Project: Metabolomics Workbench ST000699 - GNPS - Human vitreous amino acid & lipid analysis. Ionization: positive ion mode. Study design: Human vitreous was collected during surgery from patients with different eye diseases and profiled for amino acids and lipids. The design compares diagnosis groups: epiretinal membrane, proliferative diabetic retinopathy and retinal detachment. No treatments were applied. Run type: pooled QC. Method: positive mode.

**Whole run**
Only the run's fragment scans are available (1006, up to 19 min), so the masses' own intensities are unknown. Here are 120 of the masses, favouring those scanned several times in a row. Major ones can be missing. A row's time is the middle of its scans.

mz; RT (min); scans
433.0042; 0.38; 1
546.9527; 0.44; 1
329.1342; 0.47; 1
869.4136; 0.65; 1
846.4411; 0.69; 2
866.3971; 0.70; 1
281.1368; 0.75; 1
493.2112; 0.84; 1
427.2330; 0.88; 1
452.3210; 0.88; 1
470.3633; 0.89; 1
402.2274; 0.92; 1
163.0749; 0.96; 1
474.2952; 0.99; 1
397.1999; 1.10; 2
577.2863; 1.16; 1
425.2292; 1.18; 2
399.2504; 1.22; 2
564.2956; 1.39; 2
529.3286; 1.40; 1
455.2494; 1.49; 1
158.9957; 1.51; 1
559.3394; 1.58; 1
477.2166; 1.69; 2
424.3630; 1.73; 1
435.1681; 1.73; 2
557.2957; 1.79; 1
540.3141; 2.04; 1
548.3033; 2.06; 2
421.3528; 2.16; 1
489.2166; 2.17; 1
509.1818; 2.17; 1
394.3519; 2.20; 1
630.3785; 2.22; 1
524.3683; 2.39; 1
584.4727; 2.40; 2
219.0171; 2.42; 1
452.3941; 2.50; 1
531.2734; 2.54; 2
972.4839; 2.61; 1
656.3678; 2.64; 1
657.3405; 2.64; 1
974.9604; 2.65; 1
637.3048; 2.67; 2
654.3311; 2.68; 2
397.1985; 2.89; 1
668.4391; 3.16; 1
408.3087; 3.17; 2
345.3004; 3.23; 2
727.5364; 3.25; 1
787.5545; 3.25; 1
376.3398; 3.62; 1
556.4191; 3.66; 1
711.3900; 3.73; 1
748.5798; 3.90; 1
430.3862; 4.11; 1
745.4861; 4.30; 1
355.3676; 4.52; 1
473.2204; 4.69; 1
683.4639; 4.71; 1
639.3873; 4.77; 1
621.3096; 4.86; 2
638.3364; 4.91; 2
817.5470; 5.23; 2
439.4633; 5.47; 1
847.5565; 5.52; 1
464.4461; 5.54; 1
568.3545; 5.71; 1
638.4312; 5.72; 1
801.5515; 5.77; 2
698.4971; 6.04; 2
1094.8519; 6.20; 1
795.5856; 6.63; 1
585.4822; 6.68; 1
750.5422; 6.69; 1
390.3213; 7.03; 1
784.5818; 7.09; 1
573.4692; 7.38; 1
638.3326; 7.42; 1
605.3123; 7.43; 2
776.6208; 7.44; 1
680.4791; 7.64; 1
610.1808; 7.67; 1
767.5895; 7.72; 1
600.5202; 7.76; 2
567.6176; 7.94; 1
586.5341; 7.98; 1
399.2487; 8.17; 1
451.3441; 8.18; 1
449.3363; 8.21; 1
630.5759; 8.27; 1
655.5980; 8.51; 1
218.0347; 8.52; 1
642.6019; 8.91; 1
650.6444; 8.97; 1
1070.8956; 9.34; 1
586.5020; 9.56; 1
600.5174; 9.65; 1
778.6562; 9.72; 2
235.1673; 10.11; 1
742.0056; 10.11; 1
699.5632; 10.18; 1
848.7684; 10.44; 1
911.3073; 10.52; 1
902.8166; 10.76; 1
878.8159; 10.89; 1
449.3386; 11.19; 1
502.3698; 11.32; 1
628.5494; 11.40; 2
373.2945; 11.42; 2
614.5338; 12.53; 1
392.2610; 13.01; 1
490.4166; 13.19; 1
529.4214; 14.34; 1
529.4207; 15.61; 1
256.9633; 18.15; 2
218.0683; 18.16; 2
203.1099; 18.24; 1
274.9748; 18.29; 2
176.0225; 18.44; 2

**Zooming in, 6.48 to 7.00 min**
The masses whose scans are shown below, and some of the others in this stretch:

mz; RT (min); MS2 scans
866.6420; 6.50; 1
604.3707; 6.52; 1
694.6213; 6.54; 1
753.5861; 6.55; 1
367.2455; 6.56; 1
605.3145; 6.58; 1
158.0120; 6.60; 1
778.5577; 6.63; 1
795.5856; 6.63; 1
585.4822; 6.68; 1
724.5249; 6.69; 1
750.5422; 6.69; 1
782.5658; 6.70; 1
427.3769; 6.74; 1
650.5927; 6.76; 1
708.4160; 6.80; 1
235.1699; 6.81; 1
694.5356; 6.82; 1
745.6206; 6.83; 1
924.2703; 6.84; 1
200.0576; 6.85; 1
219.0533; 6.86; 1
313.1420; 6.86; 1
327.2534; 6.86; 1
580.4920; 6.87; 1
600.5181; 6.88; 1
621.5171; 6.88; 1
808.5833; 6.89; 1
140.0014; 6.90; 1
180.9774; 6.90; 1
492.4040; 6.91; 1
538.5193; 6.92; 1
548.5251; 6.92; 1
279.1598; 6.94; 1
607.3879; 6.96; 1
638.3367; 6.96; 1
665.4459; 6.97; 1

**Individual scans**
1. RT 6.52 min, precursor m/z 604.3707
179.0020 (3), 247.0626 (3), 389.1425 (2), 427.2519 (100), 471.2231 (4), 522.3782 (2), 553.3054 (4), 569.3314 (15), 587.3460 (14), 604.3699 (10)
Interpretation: Mass differences fit NH3 to 587.3460. No confident formula. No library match.

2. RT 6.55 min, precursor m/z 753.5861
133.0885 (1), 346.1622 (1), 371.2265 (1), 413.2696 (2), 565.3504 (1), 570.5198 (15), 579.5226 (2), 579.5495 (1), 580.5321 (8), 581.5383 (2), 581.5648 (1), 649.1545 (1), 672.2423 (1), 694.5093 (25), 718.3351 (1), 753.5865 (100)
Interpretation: Tentative composition C41H83N2NaO6P+.

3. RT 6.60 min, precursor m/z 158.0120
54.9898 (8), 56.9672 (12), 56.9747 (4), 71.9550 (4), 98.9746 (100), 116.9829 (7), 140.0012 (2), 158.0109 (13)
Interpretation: Reads as inorganic or metal-containing ion. Estimated probability 0.80.

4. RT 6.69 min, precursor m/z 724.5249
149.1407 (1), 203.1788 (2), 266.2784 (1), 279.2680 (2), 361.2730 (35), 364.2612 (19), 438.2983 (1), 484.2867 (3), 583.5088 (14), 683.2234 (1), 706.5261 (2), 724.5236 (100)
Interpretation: A weak lead: PE O-36:5, C41H74NO7P, [M+H]+. Estimated probability 0.59.
Peak formulas, by exact mass:
- 203.1788 C15H23+
- 279.2680 C19H35O+
- 361.2730 C23H37O3+
- 583.5088 C39H67O3+
- 724.5236 C41H75NO7P+ precursor

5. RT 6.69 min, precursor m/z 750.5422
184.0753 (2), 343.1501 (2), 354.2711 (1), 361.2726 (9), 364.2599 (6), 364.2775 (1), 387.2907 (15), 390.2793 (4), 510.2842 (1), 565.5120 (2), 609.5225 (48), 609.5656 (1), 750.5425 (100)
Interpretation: Ion formula C43H77NO7P+; adduct and structure open.

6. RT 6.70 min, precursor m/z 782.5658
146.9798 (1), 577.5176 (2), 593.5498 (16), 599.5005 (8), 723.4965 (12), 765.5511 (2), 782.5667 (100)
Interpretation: Likely formula C42H82NO8P ([M+Na]+, ion C42H82NNaO8P+). Estimated probability 0.91. Likely class: Glycerophospholipids.
Peak formulas, by exact mass:
- 723.4965 C39H73NaO8P+
- 782.5667 C42H82NNaO8P+ precursor

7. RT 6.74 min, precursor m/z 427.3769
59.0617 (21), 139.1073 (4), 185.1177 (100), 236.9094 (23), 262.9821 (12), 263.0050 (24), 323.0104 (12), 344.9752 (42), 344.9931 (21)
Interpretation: Likely formula C26H50O4 ([M+H]+, ion C26H51O4+).

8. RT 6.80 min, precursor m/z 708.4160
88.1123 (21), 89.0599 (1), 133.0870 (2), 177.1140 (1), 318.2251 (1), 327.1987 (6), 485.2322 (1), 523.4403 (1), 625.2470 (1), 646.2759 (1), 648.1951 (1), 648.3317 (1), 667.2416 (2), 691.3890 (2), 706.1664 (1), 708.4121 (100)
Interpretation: By mass alone: 89.0599 C4H9O2+, 88.1123 C5H14N+. No confident formula. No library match.

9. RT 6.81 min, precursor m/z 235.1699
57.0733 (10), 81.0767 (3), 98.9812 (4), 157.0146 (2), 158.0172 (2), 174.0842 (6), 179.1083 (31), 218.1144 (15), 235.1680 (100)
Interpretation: Tentative composition C15H23O2+. This scan alone may not settle the call.

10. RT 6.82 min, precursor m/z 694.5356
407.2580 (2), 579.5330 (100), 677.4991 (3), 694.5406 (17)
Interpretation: Tentative composition C37H77NO8P+. This scan alone may not settle the call.

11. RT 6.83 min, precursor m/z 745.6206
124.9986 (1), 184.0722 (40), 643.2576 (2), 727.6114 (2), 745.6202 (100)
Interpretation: Likely formula C42H85N2O6P ([M+H]+, ion C42H86N2O6P+). Estimated probability 0.90. Likely class: Sphingolipids.
Peak formulas, by exact mass:
- 184.0722 C5H15NO4P+
- 727.6114 C42H84N2O5P+
- 745.6202 C42H86N2O6P+ precursor

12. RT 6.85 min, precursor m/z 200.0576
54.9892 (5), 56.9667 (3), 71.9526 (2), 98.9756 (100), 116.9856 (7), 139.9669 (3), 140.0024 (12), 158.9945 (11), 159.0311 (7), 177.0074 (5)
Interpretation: Probably not a sample metabolite as such: calcium adduct ion, CaC7H14NO3+. Estimated probability 0.58.

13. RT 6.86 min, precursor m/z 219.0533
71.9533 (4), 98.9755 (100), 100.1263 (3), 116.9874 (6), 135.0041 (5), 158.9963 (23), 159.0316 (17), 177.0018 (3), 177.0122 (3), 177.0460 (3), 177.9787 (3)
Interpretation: Reads as metal adduct ion. Estimated probability 0.60.

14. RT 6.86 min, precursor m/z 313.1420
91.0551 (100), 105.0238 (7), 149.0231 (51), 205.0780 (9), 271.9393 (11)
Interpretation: Benzyl butyl phthalate, CCCCOC(=O)c1ccccc1C(=O)OCc1ccccc1 or a close isomer (C19H20O4, [M+H]+). Estimated probability 0.90.
Peak formulas, by exact mass:
- 91.0551 C7H7+
- 149.0231 C8H5O3+

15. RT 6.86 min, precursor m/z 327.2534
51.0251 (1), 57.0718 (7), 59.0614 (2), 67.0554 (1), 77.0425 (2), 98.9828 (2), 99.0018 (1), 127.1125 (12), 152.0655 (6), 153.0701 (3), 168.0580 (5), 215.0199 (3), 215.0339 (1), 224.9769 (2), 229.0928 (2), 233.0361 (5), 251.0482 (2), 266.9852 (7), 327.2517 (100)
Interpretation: By mass alone: 127.1125 C8H15O+, 59.0614 C2H7N2+. No confident formula. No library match.

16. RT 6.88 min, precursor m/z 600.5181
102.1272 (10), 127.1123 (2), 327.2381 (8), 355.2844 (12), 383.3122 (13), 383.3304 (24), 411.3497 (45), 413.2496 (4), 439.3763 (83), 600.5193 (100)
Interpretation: Formula only (level 4): ion C35H70NO6+; adduct uncertain.
Peak formulas, by exact mass:
- 102.1272 C6H16N+
- 355.2844 C21H39O4+
- 439.3763 C27H51O4+
- 600.5193 C35H70NO6+ precursor

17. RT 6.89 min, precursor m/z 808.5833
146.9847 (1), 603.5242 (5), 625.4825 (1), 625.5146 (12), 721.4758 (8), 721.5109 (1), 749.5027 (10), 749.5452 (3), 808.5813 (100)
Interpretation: Likely the lipid PC 36:2 (C44H84NO8P, [M+Na]+). Estimated probability 0.82.
Peak formulas, by exact mass:
- 146.9847 C4H4O4P+
- 721.4758 C39H71NaO8P+
- 721.5109 C40H75NaO7P+
- 808.5813 C44H84NNaO8P+ precursor

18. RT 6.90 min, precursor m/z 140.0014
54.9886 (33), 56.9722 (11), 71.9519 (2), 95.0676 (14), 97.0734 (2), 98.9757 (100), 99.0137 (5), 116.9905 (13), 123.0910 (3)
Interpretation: Reads as inorganic or metal-containing ion. Estimated probability 0.80.

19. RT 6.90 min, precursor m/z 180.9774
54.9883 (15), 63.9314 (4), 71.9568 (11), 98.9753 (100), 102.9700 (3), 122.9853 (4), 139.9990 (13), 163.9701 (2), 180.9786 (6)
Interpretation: Reads as inorganic or metal-containing ion. Estimated probability 0.80.

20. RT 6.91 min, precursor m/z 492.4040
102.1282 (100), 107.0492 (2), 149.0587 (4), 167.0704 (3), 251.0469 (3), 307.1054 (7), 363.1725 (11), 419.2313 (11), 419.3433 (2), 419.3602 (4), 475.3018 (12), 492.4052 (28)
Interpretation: By mass alone: 102.1282 C6H16N+. Tentative formulas, best first: C30H54NO4+ 0.50. If right, neutral C30H53NO4, [M+H]+. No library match.

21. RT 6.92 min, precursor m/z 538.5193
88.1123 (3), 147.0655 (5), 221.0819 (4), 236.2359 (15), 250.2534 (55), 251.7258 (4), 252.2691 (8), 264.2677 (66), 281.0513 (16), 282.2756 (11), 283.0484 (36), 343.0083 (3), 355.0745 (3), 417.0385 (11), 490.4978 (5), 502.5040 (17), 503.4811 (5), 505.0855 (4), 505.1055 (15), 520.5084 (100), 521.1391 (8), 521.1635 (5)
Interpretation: A weak lead: Cer 34:1;O2, C34H67NO3, [M+H]+. Estimated probability 0.58.
Peak formulas, by exact mass:
- 236.2359 C16H30N+
- 250.2534 C17H32N+
- 252.2691 C17H34N+
- 264.2677 C18H34N+
- 490.4978 C33H64NO+
- 503.4811 C34H63O2+
- 520.5084 C34H66NO2+

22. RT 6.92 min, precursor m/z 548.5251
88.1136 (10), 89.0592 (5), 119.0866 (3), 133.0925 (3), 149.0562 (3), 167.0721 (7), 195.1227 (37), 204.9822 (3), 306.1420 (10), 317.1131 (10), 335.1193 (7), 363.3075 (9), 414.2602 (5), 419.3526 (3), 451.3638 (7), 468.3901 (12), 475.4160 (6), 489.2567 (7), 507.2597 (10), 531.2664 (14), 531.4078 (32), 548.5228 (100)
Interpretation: Tentative composition C32H70NO5+. This scan alone may not settle the call.

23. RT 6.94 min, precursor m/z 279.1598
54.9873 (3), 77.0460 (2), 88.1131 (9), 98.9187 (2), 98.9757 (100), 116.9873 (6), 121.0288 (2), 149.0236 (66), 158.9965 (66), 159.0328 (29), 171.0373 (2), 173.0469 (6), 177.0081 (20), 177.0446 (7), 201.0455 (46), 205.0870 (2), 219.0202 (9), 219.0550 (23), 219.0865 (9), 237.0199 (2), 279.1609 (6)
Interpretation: Probably not a sample metabolite as such: calcium adduct ion, CaC10H27N2O4+. Estimated probability 0.73.

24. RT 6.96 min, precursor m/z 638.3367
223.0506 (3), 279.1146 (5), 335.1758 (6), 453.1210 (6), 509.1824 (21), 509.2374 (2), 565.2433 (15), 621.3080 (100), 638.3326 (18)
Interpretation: Tentative composition C33H54NO7P2+. Estimated probability 0.59.
Candidates for C33H50O7P2 [M+NH4]+, with the chance of each:
- 22% CC(C)(C)c1ccc(OP2OCC3(CO2)COP(=O)(Oc2ccc(C(C)(C)C)cc2C(C)(C)C)OC3)c(C(C)(C)C)c1
- 78% other
Peak formulas, by exact mass:
- 279.1146 C15H20O3P+
- 453.1210 C21H27O7P2+
- 509.1824 C25H35O7P2+
- 621.3080 C33H51O7P2+
- 638.3326 C33H54NO7P2+ precursor

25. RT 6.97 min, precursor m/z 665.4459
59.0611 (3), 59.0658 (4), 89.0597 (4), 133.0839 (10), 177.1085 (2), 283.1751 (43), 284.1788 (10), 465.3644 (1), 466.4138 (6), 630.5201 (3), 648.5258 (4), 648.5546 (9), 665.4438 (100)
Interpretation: By mass alone: 89.0597 C4H9O2+, 59.0611 C2H7N2+. No confident formula. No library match.

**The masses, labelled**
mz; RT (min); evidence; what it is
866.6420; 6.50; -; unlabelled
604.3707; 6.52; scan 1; unlabelled
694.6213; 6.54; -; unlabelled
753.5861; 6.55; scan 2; tentatively C41H83N2NaO6P+
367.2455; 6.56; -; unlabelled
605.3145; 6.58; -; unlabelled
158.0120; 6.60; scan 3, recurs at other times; probably an inorganic or metal-containing ion (perhaps background, or a peak's tail)
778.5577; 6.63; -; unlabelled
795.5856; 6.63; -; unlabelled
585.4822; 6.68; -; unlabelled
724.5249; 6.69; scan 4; tentatively PE O-36:5, C41H74NO7P [M+H]+
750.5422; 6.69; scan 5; probably C43H77NO7P+
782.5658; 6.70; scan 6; probably C42H82NO8P [M+Na]+
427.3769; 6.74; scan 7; probably C26H50O4 [M+H]+
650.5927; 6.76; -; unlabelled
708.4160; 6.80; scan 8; unlabelled
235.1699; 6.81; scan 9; tentatively C15H23O2+
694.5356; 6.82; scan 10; tentatively C37H77NO8P+
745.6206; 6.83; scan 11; probably C42H85N2O6P [M+H]+
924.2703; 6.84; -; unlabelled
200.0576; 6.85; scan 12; probably a calcium adduct ion
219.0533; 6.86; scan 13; probably a metal adduct ion
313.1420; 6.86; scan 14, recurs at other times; Benzyl butyl phthalate or an isomer, C19H20O4 [M+H]+, usually a lab contaminant (perhaps background, or a peak's tail)
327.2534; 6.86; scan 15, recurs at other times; unlabelled (perhaps background, or a peak's tail)
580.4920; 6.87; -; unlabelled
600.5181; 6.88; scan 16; C35H70NO6+
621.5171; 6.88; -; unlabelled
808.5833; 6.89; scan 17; likely PC 36:2, C44H84NO8P [M+Na]+
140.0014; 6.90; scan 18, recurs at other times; probably an inorganic or metal-containing ion (perhaps background, or a peak's tail)
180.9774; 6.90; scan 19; probably an inorganic or metal-containing ion
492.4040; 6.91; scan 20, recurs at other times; unlabelled (perhaps background, or a peak's tail)
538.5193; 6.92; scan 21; tentatively Cer 34:1;O2, C34H67NO3 [M+H]+
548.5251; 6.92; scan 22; tentatively C32H70NO5+
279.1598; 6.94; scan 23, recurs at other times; probably a calcium adduct ion (perhaps background, or a peak's tail)
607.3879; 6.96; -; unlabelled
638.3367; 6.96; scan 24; tentatively C33H54NO7P2+
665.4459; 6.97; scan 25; unlabelled